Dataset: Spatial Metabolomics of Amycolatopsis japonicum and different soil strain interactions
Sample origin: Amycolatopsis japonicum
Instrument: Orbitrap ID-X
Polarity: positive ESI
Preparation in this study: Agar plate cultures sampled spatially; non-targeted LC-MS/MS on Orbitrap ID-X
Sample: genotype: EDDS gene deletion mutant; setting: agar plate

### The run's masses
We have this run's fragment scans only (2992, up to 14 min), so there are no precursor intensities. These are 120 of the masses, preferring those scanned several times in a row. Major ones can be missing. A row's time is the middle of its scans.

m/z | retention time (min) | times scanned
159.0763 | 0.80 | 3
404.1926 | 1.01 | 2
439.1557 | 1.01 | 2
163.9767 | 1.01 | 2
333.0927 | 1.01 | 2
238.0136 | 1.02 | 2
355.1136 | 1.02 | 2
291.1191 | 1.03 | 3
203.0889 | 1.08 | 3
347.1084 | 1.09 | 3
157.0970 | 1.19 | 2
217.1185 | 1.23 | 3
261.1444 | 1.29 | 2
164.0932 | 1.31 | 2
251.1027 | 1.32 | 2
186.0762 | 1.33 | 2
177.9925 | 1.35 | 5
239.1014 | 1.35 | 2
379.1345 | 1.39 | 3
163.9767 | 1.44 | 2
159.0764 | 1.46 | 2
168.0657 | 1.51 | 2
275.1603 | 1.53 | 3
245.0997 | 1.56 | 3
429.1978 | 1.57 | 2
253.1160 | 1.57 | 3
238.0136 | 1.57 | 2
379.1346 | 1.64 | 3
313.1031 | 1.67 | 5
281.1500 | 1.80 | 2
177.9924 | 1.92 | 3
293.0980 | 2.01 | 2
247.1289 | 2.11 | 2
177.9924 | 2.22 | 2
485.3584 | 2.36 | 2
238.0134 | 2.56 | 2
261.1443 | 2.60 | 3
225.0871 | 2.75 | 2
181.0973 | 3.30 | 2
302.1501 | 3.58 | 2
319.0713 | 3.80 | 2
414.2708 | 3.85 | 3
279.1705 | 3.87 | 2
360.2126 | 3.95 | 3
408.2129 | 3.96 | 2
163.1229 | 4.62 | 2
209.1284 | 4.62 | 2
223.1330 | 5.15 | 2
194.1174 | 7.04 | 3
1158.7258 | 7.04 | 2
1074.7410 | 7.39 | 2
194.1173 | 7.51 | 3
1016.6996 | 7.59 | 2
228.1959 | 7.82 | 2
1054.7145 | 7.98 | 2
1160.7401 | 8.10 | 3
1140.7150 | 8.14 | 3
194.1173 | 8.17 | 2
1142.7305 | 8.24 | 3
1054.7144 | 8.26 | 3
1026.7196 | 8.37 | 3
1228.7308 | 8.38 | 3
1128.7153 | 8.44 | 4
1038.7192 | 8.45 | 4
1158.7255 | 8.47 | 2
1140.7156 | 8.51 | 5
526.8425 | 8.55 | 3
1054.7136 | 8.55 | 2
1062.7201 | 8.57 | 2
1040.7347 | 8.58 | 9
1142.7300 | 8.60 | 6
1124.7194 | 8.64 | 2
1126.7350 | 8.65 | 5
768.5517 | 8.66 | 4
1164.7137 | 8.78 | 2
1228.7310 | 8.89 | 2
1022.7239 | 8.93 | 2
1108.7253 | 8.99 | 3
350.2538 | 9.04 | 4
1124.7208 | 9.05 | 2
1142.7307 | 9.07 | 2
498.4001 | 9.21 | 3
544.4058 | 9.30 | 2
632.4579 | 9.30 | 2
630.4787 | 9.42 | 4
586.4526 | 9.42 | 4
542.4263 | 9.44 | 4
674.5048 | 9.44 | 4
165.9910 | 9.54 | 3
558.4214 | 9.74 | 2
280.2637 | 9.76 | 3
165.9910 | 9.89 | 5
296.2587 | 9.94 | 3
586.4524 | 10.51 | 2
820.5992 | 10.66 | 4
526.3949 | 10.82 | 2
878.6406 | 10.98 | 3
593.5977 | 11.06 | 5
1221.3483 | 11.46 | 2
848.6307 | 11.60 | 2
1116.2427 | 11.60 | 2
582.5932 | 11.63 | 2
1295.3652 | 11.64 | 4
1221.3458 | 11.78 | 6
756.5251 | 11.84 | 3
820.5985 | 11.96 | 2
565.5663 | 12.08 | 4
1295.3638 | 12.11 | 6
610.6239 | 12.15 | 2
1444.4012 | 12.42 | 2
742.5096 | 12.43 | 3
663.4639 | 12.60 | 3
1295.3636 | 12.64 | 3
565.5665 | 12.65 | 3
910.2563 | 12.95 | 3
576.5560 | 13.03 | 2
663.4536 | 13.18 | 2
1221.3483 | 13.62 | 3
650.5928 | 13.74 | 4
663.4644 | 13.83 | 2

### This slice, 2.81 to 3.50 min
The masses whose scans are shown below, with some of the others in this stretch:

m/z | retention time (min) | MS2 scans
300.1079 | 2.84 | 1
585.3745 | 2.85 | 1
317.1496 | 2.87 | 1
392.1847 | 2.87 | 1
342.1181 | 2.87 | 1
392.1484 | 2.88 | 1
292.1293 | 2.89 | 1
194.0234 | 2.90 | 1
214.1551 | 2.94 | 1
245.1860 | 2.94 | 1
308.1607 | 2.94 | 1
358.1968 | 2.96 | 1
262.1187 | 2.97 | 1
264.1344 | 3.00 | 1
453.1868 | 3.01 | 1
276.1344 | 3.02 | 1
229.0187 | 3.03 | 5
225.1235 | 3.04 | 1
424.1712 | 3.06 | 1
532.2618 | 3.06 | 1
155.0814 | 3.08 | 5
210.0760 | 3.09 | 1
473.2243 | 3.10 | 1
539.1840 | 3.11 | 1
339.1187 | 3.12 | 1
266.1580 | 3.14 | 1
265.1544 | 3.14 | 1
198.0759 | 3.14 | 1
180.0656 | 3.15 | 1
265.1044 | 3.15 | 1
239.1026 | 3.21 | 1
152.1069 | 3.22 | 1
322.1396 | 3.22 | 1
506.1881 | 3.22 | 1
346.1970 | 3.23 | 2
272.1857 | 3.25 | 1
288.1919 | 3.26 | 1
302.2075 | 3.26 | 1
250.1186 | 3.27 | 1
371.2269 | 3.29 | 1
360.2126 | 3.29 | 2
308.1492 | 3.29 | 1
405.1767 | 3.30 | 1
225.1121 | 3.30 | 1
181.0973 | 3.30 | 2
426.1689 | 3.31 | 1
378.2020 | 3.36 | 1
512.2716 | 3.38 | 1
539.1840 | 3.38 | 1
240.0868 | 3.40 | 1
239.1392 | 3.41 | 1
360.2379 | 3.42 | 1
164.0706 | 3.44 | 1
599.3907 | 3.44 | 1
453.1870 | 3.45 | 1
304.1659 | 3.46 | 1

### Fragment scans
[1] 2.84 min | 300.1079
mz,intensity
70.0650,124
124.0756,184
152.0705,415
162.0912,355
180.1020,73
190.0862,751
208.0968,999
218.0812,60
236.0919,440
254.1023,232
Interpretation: Likely formula C13H17NO7 ([M+H]+, ion C13H18NO7+). Likely class: Carboxylic acids and derivatives.
Peaks: 70.0650 = C4H8N+; 124.0756 = C7H10NO+; 152.0705 = C8H10NO2+; 162.0912 = C10H12NO+; 180.1020 = C10H14NO2+; 190.0862 = C11H12NO2+; 208.0968 = C11H14NO3+; 218.0812 = C12H12NO3+; 236.0919 = C12H14NO4+; 254.1023 = C12H16NO5+

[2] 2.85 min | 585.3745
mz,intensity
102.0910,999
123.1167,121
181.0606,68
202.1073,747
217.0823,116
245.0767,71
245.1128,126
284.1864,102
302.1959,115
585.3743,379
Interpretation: Ion formula probably C30H53N2O9+.
Structure candidates for C30H52N2O9 [M+H]+, most likely first: CC1(C)CC(OC(=O)CCC(=O)OC2CC(C)(C)N(CCOC(=O)CCC(=O)O)C(C)(C)C2)CC(C)(C)N1CCO (in silico) 10%; something else 90%
Peaks: 102.0910 = C5H12NO+; 123.1167 = C9H15+; 181.0606 = C8H9N2O3+; 202.1073 = C9H16NO4+; 217.0823 = C8H13N2O5+; 245.0767 = C9H13N2O6+; 245.1128 = C10H17N2O5+; 302.1959 = C15H28NO5+; 585.3743 = precursor

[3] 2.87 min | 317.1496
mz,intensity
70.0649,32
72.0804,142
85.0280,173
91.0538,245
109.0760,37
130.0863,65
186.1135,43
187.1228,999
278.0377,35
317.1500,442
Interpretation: Likely formula C17H20N2O4 ([M+H]+, ion C17H21N2O4+).
Peaks: 72.0804 = C4H10N+; 85.0280 = C4H5O2+; 91.0538 = C7H7+; 130.0863 = C6H12NO2+; 187.1228 = C12H15N2+; 317.1500 = precursor

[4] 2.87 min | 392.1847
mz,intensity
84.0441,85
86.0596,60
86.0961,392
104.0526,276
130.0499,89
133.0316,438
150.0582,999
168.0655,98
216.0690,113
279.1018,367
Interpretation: Likely formula C16H29N3O6S ([M+H]+, ion C16H30N3O6S+). Likely class: Carboxylic acids and derivatives.
Structure candidates for C16H29N3O6S [M+H]+, most likely first: CCC(C)C(N)C(=O)NC(CCC(=O)NC(CCSC)C(=O)O)C(=O)O (in silico) 8%; CSCCC(NC(=O)CCC(NC(=O)C(N)CC(C)C)C(=O)O)C(=O)O (in silico) 6%; something else 86%
Peaks: 84.0441 = C4H6NO+; 86.0596 = C4H8NO+; 86.0961 = C5H12N+; 104.0526 = C4H10NS+; 130.0499 = C5H8NO3+; 133.0316 = C5H9O2S+; 150.0582 = C5H12NO2S+; 168.0655 = C8H10NO3+; 216.0690 = C9H14NO3S+

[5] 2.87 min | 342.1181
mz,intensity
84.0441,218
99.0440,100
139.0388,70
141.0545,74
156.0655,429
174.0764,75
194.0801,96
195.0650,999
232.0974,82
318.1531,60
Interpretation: Ion formula C15H20NO8+; adduct and structure open. Likely class: Carboxylic acids and derivatives.
Peaks: 84.0441 = C4H6NO+; 99.0440 = C5H7O2+; 139.0388 = C7H7O3+; 141.0545 = C7H9O3+; 156.0655 = C7H10NO3+; 174.0764 = C7H12NO4+; 194.0801 = C10H12NO3+; 195.0650 = C10H11O4+

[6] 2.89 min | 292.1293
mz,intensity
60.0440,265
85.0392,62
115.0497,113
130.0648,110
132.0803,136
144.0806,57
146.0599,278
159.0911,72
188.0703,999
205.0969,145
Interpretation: [M+H]+ of C14H17N3O4; probably NC(CO)C(=O)NC(Cc1c[nH]c2ccccc12)C(=O)O or a near isomer. Likely class: Carboxylic acids and derivatives.
Peaks: 60.0440 = C2H6NO+; 85.0392 = C3H5N2O+; 115.0497 = C4H7N2O2+; 130.0648 = C9H8N+; 132.0803 = C9H10N+; 144.0806 = C10H10N+; 146.0599 = C9H8NO+; 159.0911 = C10H11N2+; 188.0703 = C11H10NO2+; 205.0969 = C11H13N2O2+

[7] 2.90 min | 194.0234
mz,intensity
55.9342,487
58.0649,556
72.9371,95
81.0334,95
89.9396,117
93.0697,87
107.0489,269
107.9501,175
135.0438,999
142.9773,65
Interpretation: Probably not a sample metabolite as such: iron adduct ion, FeC5H14O4+.

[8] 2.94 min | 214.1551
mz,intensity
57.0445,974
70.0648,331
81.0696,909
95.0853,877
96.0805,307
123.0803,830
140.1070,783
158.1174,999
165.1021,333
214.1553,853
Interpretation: Likely formula C10H19N3O2 ([M+H]+, ion C10H20N3O2+).
Peaks: 57.0445 = C2H5N2+; 70.0648 = C4H8N+; 81.0696 = C6H9+; 95.0853 = C7H11+; 96.0805 = C6H10N+; 123.0803 = C8H11O+; 140.1070 = C8H14NO+; 158.1174 = C8H16NO2+; 165.1021 = C9H13N2O+; 214.1553 = precursor

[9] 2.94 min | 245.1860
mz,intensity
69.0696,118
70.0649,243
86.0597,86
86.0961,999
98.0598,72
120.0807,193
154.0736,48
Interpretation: Likely formula C12H24N2O3 ([M+H]+, ion C12H25N2O3+). Likely class: Carboxylic acids and derivatives.
Structure candidates for C12H24N2O3 [M+H]+, most likely first: Isoleucylisoleucine, CCC(C)C(N)C(=O)NC(C(=O)O)C(C)CC 8%; H-Leu-Ile-OH, CCC(C)C(NC(=O)C(N)CC(C)C)C(=O)O 6%; Leucylleucine, CC(C)CC(N)C(=O)NC(CC(C)C)C(=O)O 5%; H-Ile-Leu-OH, CCC(C)C(N)C(=O)NC(CC(C)C)C(=O)O 4%; something else 77%
Peaks: 69.0696 = C5H9+; 70.0649 = C4H8N+; 86.0597 = C4H8NO+; 86.0961 = C5H12N+; 98.0598 = C5H8NO+; 120.0807 = C8H10N+

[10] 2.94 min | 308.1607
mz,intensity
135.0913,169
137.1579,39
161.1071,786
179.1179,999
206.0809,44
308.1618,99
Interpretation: Ion formula probably C15H22N3O4+.
Peaks: 135.0913 = C8H11N2+; 161.1071 = C10H13N2+; 179.1179 = C10H15N2O+; 206.0809 = C11H12NO3+; 308.1618 = precursor

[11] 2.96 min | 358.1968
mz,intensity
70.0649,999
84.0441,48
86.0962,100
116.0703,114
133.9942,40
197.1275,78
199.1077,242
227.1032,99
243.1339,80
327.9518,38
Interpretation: Likely formula C16H27N3O6 ([M+H]+, ion C16H28N3O6+). Likely class: Carboxylic acids and derivatives.
Structure candidates for C16H27N3O6 [M+H]+, most likely first: Glu-Leu-Pro, CC(C)CC(NC(=O)C(N)CCC(=O)O)C(=O)N1CCCC1C(=O)O 9%; Ile-Glu-Pro, CCC(C)C(N)C(=O)NC(CCC(=O)O)C(=O)N1CCCC1C(=O)O 5%; Leu-Glu-Pro, CC(C)CC(N)C(=O)NC(CCC(=O)O)C(=O)N1CCCC1C(=O)O 4%; Glu-Ile-Pro, CCC(C)C(NC(=O)C(N)CCC(=O)O)C(=O)N1CCCC1C(=O)O 3%; something else 79%
Peaks: 70.0649 = C4H8N+; 84.0441 = C4H6NO+; 86.0962 = C5H12N+; 116.0703 = C5H10NO2+; 197.1275 = C10H17N2O2+; 199.1077 = C9H15N2O3+; 243.1339 = C11H19N2O4+

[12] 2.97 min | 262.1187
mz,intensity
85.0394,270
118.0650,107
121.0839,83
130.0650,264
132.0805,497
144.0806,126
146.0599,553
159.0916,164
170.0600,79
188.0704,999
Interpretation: [M+H]+ of C13H15N3O3; a weak lead is Glycyl-tryptophan, NCC(=O)NC(Cc1c[nH]c2ccccc12)C(=O)O or something close to it. Likely class: Carboxylic acids and derivatives.
Peaks: 85.0394 = C3H5N2O+; 118.0650 = C8H8N+; 130.0650 = C9H8N+; 132.0805 = C9H10N+; 144.0806 = C10H10N+; 146.0599 = C9H8NO+; 159.0916 = C10H11N2+; 170.0600 = C11H8NO+; 188.0704 = C11H10NO2+

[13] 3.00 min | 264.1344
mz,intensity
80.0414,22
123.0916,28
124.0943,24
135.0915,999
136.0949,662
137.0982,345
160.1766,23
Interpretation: Ion formula probably C13H18N3O3+. This scan alone may not settle the call. Much of the strong signal is not assigned to this ion.

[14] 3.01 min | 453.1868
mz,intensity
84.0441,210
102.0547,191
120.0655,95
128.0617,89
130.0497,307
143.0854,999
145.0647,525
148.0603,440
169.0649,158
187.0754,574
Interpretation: Candidate ion formulas, none certain: C21H29N2O9+, score 0.69. The first would be C21H28N2O9 as [M+H]+. If C21H29N2O9+: assigned product ions: 187.0754 C12H11O2+, 169.0649 C12H9O+, 148.0603 C5H10NO4+, 145.0647 C10H9O+, 143.0854 C11H11+, 130.0497 C5H8NO3+, 120.0655 C4H10NO3+, 102.0547 C4H8NO2+, 84.0441 C4H6NO+. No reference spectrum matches.

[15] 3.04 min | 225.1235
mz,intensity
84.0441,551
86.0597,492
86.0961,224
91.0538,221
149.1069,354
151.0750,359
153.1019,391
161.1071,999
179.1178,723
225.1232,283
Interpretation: Likely formula C11H16N2O3 ([M+H]+, ion C11H17N2O3+).
Peaks: 84.0441 = C4H6NO+; 86.0597 = C4H8NO+; 86.0961 = C5H12N+; 91.0538 = C7H7+; 149.1069 = C9H13N2+; 151.0750 = C9H11O2+; 153.1019 = C8H13N2O+; 161.1071 = C10H13N2+; 179.1178 = C10H15N2O+; 225.1232 = precursor

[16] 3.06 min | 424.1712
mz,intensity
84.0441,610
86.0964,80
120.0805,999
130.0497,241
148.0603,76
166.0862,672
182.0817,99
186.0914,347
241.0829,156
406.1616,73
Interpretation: Likely formula C19H25N3O8 ([M+H]+, ion C19H26N3O8+). Likely class: Carboxylic acids and derivatives.
Structure candidates for C19H25N3O8 [M+H]+, most likely first: NC(CCC(=O)O)C(=O)NC(CCC(=O)NC(Cc1ccccc1)C(=O)O)C(=O)O 8%; NC(CCC(=O)NC(Cc1ccccc1)C(=O)O)C(=O)NC(CCC(=O)O)C(=O)O (in silico) 3%; something else 89%
Peaks: 84.0441 = C4H6NO+; 86.0964 = C5H12N+; 120.0805 = C8H10N+; 130.0497 = C5H8NO3+; 148.0603 = C5H10NO4+; 166.0862 = C9H12NO2+; 182.0817 = C9H12NO3+; 186.0914 = C12H12NO+; 406.1616 = C19H24N3O7+

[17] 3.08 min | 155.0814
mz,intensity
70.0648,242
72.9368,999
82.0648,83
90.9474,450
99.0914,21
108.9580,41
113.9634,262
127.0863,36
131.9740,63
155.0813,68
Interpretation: Ion formula probably C7H11N2O2+. Much of the strong signal is not assigned to this ion.

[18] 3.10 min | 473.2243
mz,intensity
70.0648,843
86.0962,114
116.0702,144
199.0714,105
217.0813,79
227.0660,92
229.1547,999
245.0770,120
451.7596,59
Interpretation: Likely formula C20H32N4O9 ([M+H]+, ion C20H33N4O9+). Likely class: Polypeptides.
Peaks: 70.0648 = C4H8N+; 86.0962 = C5H12N+; 116.0702 = C5H10NO2+; 199.0714 = C8H11N2O4+; 217.0813 = C8H13N2O5+; 227.0660 = C9H11N2O5+; 229.1547 = C11H21N2O3+; 245.0770 = C9H13N2O6+

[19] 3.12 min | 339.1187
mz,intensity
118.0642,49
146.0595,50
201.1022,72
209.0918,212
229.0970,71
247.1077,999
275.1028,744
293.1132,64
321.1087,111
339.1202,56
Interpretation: Likely formula C15H18N2O7 ([M+H]+, ion C15H19N2O7+). Likely class: Carboxylic acids and derivatives.
Peaks: 118.0642 = C8H8N+; 146.0595 = C9H8NO+; 201.1022 = C12H13N2O+; 209.0918 = C10H13N2O3+; 229.0970 = C13H13N2O2+; 247.1077 = C13H15N2O3+; 275.1028 = C14H15N2O4+; 293.1132 = C14H17N2O5+; 321.1087 = C15H17N2O6+; 339.1202 = precursor

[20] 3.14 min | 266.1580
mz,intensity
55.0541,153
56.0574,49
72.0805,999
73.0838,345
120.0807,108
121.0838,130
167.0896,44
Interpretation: [M+H]+ of C14H20N2O3; probably Valylphenylalanine, CC(C)C(N)C(=O)NC(Cc1ccccc1)C(=O)O or a near isomer. Likely class: Carboxylic acids and derivatives. What was isolated is the M+1 isotope of that ion.

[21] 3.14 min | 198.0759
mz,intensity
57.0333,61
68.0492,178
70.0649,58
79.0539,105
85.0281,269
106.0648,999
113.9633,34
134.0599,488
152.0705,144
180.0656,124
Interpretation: Likely formula C9H11NO4 ([M+H]+, ion C9H12NO4+).
Structure candidates for C9H11NO4 [M+H]+, most likely first: 2-pyrrol-1-ylpentanedioic acid, O=C(O)CCC(C(=O)O)n1cccc1 14%; something else 86%
Peaks: 57.0333 = C3H5O+; 68.0492 = C4H6N+; 70.0649 = C4H8N+; 79.0539 = C6H7+; 85.0281 = C4H5O2+; 106.0648 = C7H8N+; 134.0599 = C8H8NO+; 152.0705 = C8H10NO2+; 180.0656 = C9H10NO3+

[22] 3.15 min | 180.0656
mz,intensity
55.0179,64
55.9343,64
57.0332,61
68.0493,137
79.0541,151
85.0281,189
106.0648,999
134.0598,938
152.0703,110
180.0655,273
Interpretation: Appears at about the same time as scan 21, and the two masses fit one molecule, C9H11NO4, as [M+H]+ there and [M+H-H2O]+ here. That would make the ion C9H10NO3+.
Structure candidates, most likely first: 2-pyrrol-1-ylpentanedioic acid, O=C(O)CCC(C(=O)O)n1cccc1 as [M+H-H2O]+ 21%; 8-oxo-6,7-dihydro-5H-indolizine-5-carboxylic acid, O=C1CCC(C(=O)O)n2cccc21 as [M+H]+ 3%; something else 76%
Peaks: 55.0179 = C3H3O+; 57.0332 = C3H5O+; 68.0493 = C4H6N+; 79.0541 = C6H7+; 85.0281 = C4H5O2+; 106.0648 = C7H8N+; 134.0598 = C8H8NO+; 152.0703 = C8H10NO2+; 180.0655 = precursor

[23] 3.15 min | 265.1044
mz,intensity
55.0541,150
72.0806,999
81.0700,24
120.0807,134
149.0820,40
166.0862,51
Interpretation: Small ions: 120.0807 C8H10N+, 72.0806 C4H10N+, 55.0541 C4H7+. No formula scored well. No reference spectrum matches.

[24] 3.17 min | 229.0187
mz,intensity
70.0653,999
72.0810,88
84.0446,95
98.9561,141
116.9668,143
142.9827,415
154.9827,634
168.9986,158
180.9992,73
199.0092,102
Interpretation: No formula scored well. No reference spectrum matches.

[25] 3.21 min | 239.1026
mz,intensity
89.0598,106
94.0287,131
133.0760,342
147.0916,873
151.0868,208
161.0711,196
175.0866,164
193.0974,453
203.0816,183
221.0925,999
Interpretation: Likely formula C11H14N2O4 ([M+H]+, ion C11H15N2O4+).
Structure candidates for C11H14N2O4 [M+H]+, most likely first: 3-[5-(2-carboxyethyl)-6-methylpyrazin-2-yl]propanoic acid, Cc1nc(CCC(=O)O)cnc1CCC(=O)O 21%; O=C(O)CCCc1cnc(CCC(=O)O)cn1 (in silico) 7%; something else 72%
Peaks: 89.0598 = C4H9O2+; 94.0287 = C5H4NO+; 133.0760 = C8H9N2+; 147.0916 = C9H11N2+; 151.0868 = C8H11N2O+; 161.0711 = C9H9N2O+; 175.0866 = C10H11N2O+; 193.0974 = C10H13N2O2+; 203.0816 = C11H11N2O2+; 221.0925 = C11H13N2O3+

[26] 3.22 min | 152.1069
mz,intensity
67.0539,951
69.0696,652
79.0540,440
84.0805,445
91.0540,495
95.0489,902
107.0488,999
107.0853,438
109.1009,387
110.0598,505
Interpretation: Ion formula C9H14NO+; adduct and structure open.
Peaks: 67.0539 = C5H7+; 69.0696 = C5H9+; 79.0540 = C6H7+; 84.0805 = C5H10N+; 91.0540 = C7H7+; 95.0489 = C6H7O+; 107.0488 = C7H7O+; 107.0853 = C8H11+; 109.1009 = C8H13+; 110.0598 = C6H8NO+

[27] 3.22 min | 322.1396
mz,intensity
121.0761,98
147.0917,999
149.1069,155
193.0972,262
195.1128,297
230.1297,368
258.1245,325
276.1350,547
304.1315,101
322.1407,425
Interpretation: Likely formula C15H19N3O5 ([M+H]+, ion C15H20N3O5+). Likely class: Carboxylic acids and derivatives.
Peaks: 121.0761 = C7H9N2+; 147.0917 = C9H11N2+; 149.1069 = C9H13N2+; 193.0972 = C10H13N2O2+; 195.1128 = C10H15N2O2+; 322.1407 = precursor

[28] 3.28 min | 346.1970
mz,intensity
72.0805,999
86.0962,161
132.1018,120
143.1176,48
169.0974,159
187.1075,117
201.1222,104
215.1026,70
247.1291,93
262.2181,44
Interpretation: [M+H]+ of C15H27N3O6; a weak lead is Val-Asp-Ile, CCC(C)C(NC(=O)C(CC(=O)O)NC(=O)C(N)C(C)C)C(=O)O or something close to it. Likely class: Polypeptides.
Structure candidates for C15H27N3O6 [M+H]+, most likely first: Val-Asp-Ile, CCC(C)C(NC(=O)C(CC(=O)O)NC(=O)C(N)C(C)C)C(=O)O 15%; Val-Asp-Leu, CC(C)CC(NC(=O)C(CC(=O)O)NC(=O)C(N)C(C)C)C(=O)O 6%; something else 79%
Peaks: 72.0805 = C4H10N+; 86.0962 = C5H12N+; 132.1018 = C6H14NO2+; 143.1176 = C7H15N2O+; 169.0974 = C8H13N2O2+; 187.1075 = C8H15N2O3+; 201.1222 = C9H17N2O3+; 215.1026 = C9H15N2O4+; 247.1291 = C10H19N2O5+

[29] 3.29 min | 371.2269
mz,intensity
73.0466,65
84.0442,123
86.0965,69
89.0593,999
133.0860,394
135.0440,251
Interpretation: [M+H]+ of C16H34O9, probably Octaethylene glycol, OCCOCCOCCOCCOCCOCCOCCOCCO. Likely class: Organooxygen compounds.
Structure candidates for C16H34O9 [M+H]+, most likely first: Octaethylene glycol, OCCOCCOCCOCCOCCOCCOCCOCCO 77%; something else 23%
Peaks: 89.0593 = C4H9O2+ (*CCOCCO); 133.0860 = C6H13O3+ (*CCOCCOCCO); 135.0440 = C8H7O2+

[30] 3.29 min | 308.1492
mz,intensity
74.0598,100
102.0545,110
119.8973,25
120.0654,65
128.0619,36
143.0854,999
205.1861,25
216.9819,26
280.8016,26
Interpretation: Candidate ion formulas, none certain: C16H22NO5+, score 0.89. If C16H22NO5+: fragment formulas: 143.0854 C11H11+, 120.0654 C4H10NO3+, 102.0545 C4H8NO2+, 74.0598 C3H8NO+. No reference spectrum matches.

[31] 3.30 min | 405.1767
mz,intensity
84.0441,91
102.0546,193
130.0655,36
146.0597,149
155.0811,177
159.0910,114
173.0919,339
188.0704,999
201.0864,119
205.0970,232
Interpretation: Likely formula C19H24N4O6 ([M+H]+, ion C19H25N4O6+). Likely class: Carboxylic acids and derivatives.
Structure candidates for C19H24N4O6 [M+H]+, most likely first: CC(N)C(=O)NC(CCC(=O)O)C(=O)NC(Cc1c[nH]c2ccccc12)C(=O)O 26%; CC(NC(=O)C(N)CCC(=O)O)C(=O)NC(Cc1c[nH]c2ccccc12)C(=O)O 17%; CC(N)C(=O)NC(CCC(=O)NC(Cc1c[nH]c2ccccc12)C(=O)O)C(=O)O 12%; something else 45%
Peaks: 84.0441 = C4H6NO+; 102.0546 = C4H8NO2+; 146.0597 = C9H8NO+; 155.0811 = C7H11N2O2+; 159.0910 = C10H11N2+; 173.0919 = C7H13N2O3+; 188.0704 = C11H10NO2+; 201.0864 = C8H13N2O4+; 205.0970 = C11H13N2O2+

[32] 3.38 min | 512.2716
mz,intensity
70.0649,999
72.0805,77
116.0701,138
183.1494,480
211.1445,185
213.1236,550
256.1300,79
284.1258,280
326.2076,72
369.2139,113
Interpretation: Ion formula probably C23H38N5O8+. This ion alone may not settle the call.
Peaks: 70.0649 = C4H8N+; 72.0805 = C4H10N+; 116.0701 = C5H10NO2+; 183.1494 = C10H19N2O+; 211.1445 = C11H19N2O2+; 213.1236 = C10H17N2O3+; 284.1258 = C14H20O6+•; 326.2076 = C16H28N3O4+

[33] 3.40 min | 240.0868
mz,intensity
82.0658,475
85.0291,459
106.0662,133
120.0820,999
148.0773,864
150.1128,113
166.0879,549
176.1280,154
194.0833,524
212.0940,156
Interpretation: Ion formula probably C11H14NO5+. This ion alone may not settle the call.

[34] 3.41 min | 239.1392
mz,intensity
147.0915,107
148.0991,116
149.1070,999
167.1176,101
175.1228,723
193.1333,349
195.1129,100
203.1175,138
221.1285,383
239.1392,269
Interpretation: Likely formula C12H18N2O3 ([M+H]+, ion C12H19N2O3+).
Peaks: 147.0915 = C9H11N2+; 148.0991 = C9H12N2+•; 149.1070 = C9H13N2+; 167.1176 = C9H15N2O+; 175.1228 = C11H15N2+; 193.1333 = C11H17N2O+; 195.1129 = C10H15N2O2+; 203.1175 = C12H15N2O+; 221.1285 = C12H17N2O2+; 239.1392 = precursor

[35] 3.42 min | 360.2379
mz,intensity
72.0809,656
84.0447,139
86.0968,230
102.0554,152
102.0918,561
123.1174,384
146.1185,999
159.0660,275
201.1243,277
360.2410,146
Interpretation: Likely formula C18H33NO6 ([M+H]+, ion C18H34NO6+). This scan alone may not settle the call.
Peaks: 72.0809 = C4H10N+; 84.0447 = C4H6NO+; 86.0968 = C5H12N+; 102.0554 = C4H8NO2+; 102.0918 = C5H12NO+; 123.1174 = C9H15+; 360.2410 = precursor

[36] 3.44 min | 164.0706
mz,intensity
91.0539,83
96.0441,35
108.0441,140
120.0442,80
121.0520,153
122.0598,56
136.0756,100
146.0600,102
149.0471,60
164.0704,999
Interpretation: Ion formula C9H10NO2+; adduct and structure open.
Peaks: 91.0539 = C7H7+; 96.0441 = C5H6NO+; 108.0441 = C6H6NO+; 120.0442 = C7H6NO+; 121.0520 = C7H7NO+•; 122.0598 = C7H8NO+; 136.0756 = C8H10NO+; 146.0600 = C9H8NO+; 149.0471 = C8H7NO2+•; 164.0704 = precursor

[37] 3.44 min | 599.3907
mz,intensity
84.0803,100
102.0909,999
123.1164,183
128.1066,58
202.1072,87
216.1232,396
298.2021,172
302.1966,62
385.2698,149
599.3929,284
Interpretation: Small ions: 128.1066 C7H14NO+, 123.1164 C9H15+, 102.0909 C5H12NO+, 84.0803 C5H10N+. Candidate ion formulas, none certain: C31H55N2O9+, score 0.46. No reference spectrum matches.

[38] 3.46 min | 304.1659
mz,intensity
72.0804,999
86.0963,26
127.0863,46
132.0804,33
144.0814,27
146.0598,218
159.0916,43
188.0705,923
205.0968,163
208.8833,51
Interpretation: C16H21N3O3, [M+H]+: Val-trp or an isomer (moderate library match). CC(C)C(N)C(=O)NC(Cc1c[nH]c2ccccc12)C(=O)O. Compound class: Organic acids and derivatives / Carboxylic acids and derivatives.
Peaks: 72.0804 = C4H10N+; 86.0963 = C5H12N+; 127.0863 = C6H11N2O+; 132.0804 = C9H10N+; 144.0814 = C10H10N+; 146.0598 = C9H8NO+; 159.0916 = C10H11N2+; 188.0705 = C11H10NO2+; 205.0968 = C11H13N2O2+

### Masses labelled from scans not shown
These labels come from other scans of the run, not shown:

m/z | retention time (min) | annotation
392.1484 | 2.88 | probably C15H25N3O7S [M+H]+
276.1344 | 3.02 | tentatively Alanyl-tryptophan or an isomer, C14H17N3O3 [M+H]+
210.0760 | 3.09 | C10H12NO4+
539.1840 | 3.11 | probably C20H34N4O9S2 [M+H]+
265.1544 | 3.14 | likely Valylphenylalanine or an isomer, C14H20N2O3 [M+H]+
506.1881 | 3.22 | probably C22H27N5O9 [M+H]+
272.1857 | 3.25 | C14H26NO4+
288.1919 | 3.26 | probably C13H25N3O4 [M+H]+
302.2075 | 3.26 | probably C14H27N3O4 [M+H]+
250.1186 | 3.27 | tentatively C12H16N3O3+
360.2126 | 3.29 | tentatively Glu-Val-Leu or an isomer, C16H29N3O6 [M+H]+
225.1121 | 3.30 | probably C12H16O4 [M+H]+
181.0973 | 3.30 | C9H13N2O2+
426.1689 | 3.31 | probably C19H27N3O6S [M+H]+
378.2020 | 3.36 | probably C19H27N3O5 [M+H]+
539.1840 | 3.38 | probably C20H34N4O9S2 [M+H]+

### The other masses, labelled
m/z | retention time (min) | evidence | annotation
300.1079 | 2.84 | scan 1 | probably C13H17NO7 [M+H]+
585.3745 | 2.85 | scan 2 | tentatively C30H53N2O9+
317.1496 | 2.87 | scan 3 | probably C17H20N2O4 [M+H]+
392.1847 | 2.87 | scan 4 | probably C16H29N3O6S [M+H]+
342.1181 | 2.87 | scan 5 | C15H20NO8+
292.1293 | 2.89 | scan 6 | likely NC(CO)C(=O)NC(Cc1c[nH]c2ccccc12)C(=O)O or an isomer, C14H17N3O4 [M+H]+
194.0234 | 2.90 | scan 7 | probably an iron adduct ion
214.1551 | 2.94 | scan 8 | probably C10H19N3O2 [M+H]+
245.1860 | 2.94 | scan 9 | probably C12H24N2O3 [M+H]+
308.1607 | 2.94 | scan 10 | tentatively C15H22N3O4+
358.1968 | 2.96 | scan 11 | probably C16H27N3O6 [M+H]+
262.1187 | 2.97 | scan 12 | tentatively Glycyl-tryptophan or an isomer, C13H15N3O3 [M+H]+
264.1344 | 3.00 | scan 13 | tentatively C13H18N3O3+ (the spectrum may be mixed)
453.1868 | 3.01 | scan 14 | no label
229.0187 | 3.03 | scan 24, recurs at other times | no label (perhaps background, or a peak's tail)
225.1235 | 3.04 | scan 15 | probably C11H16N2O3 [M+H]+
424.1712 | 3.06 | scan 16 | probably C19H25N3O8 [M+H]+
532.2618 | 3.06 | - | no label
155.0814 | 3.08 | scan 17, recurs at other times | tentatively C7H11N2O2+ (the spectrum may be mixed) (perhaps background, or a peak's tail)
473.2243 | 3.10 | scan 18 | probably C20H32N4O9 [M+H]+
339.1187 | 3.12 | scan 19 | probably C15H18N2O7 [M+H]+
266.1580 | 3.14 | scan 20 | perhaps an isotope peak of C14H21N2O3+
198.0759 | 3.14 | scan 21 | probably C9H11NO4 [M+H]+
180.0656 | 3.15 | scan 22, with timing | probably [M+H-H2O]+ of the molecule that gives 198.0759 (C9H11NO4)
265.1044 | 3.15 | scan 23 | no label
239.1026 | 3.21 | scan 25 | probably C11H14N2O4 [M+H]+
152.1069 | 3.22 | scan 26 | C9H14NO+
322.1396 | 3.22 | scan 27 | probably C15H19N3O5 [M+H]+
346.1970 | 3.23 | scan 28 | tentatively Val-Asp-Ile or an isomer, C15H27N3O6 [M+H]+
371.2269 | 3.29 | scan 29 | likely Octaethylene glycol, C16H34O9 [M+H]+, usually a lab contaminant
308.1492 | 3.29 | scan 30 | no label
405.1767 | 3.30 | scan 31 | probably C19H24N4O6 [M+H]+
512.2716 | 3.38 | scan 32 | tentatively C23H38N5O8+
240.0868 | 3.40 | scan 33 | tentatively C11H14NO5+
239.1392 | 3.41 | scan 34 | probably C12H18N2O3 [M+H]+
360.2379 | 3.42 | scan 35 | probably C18H33NO6 [M+H]+
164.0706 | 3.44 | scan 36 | C9H10NO2+
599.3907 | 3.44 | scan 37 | no label
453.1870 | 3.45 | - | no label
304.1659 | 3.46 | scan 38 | tentatively Val-trp or an isomer, C16H21N3O3 [M+H]+

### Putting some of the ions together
- At 3.14 min, 2 masses probably come from one molecule, C9H11NO4: 198.0759 [M+H]+ and 180.0656 [M+H-H2O]+.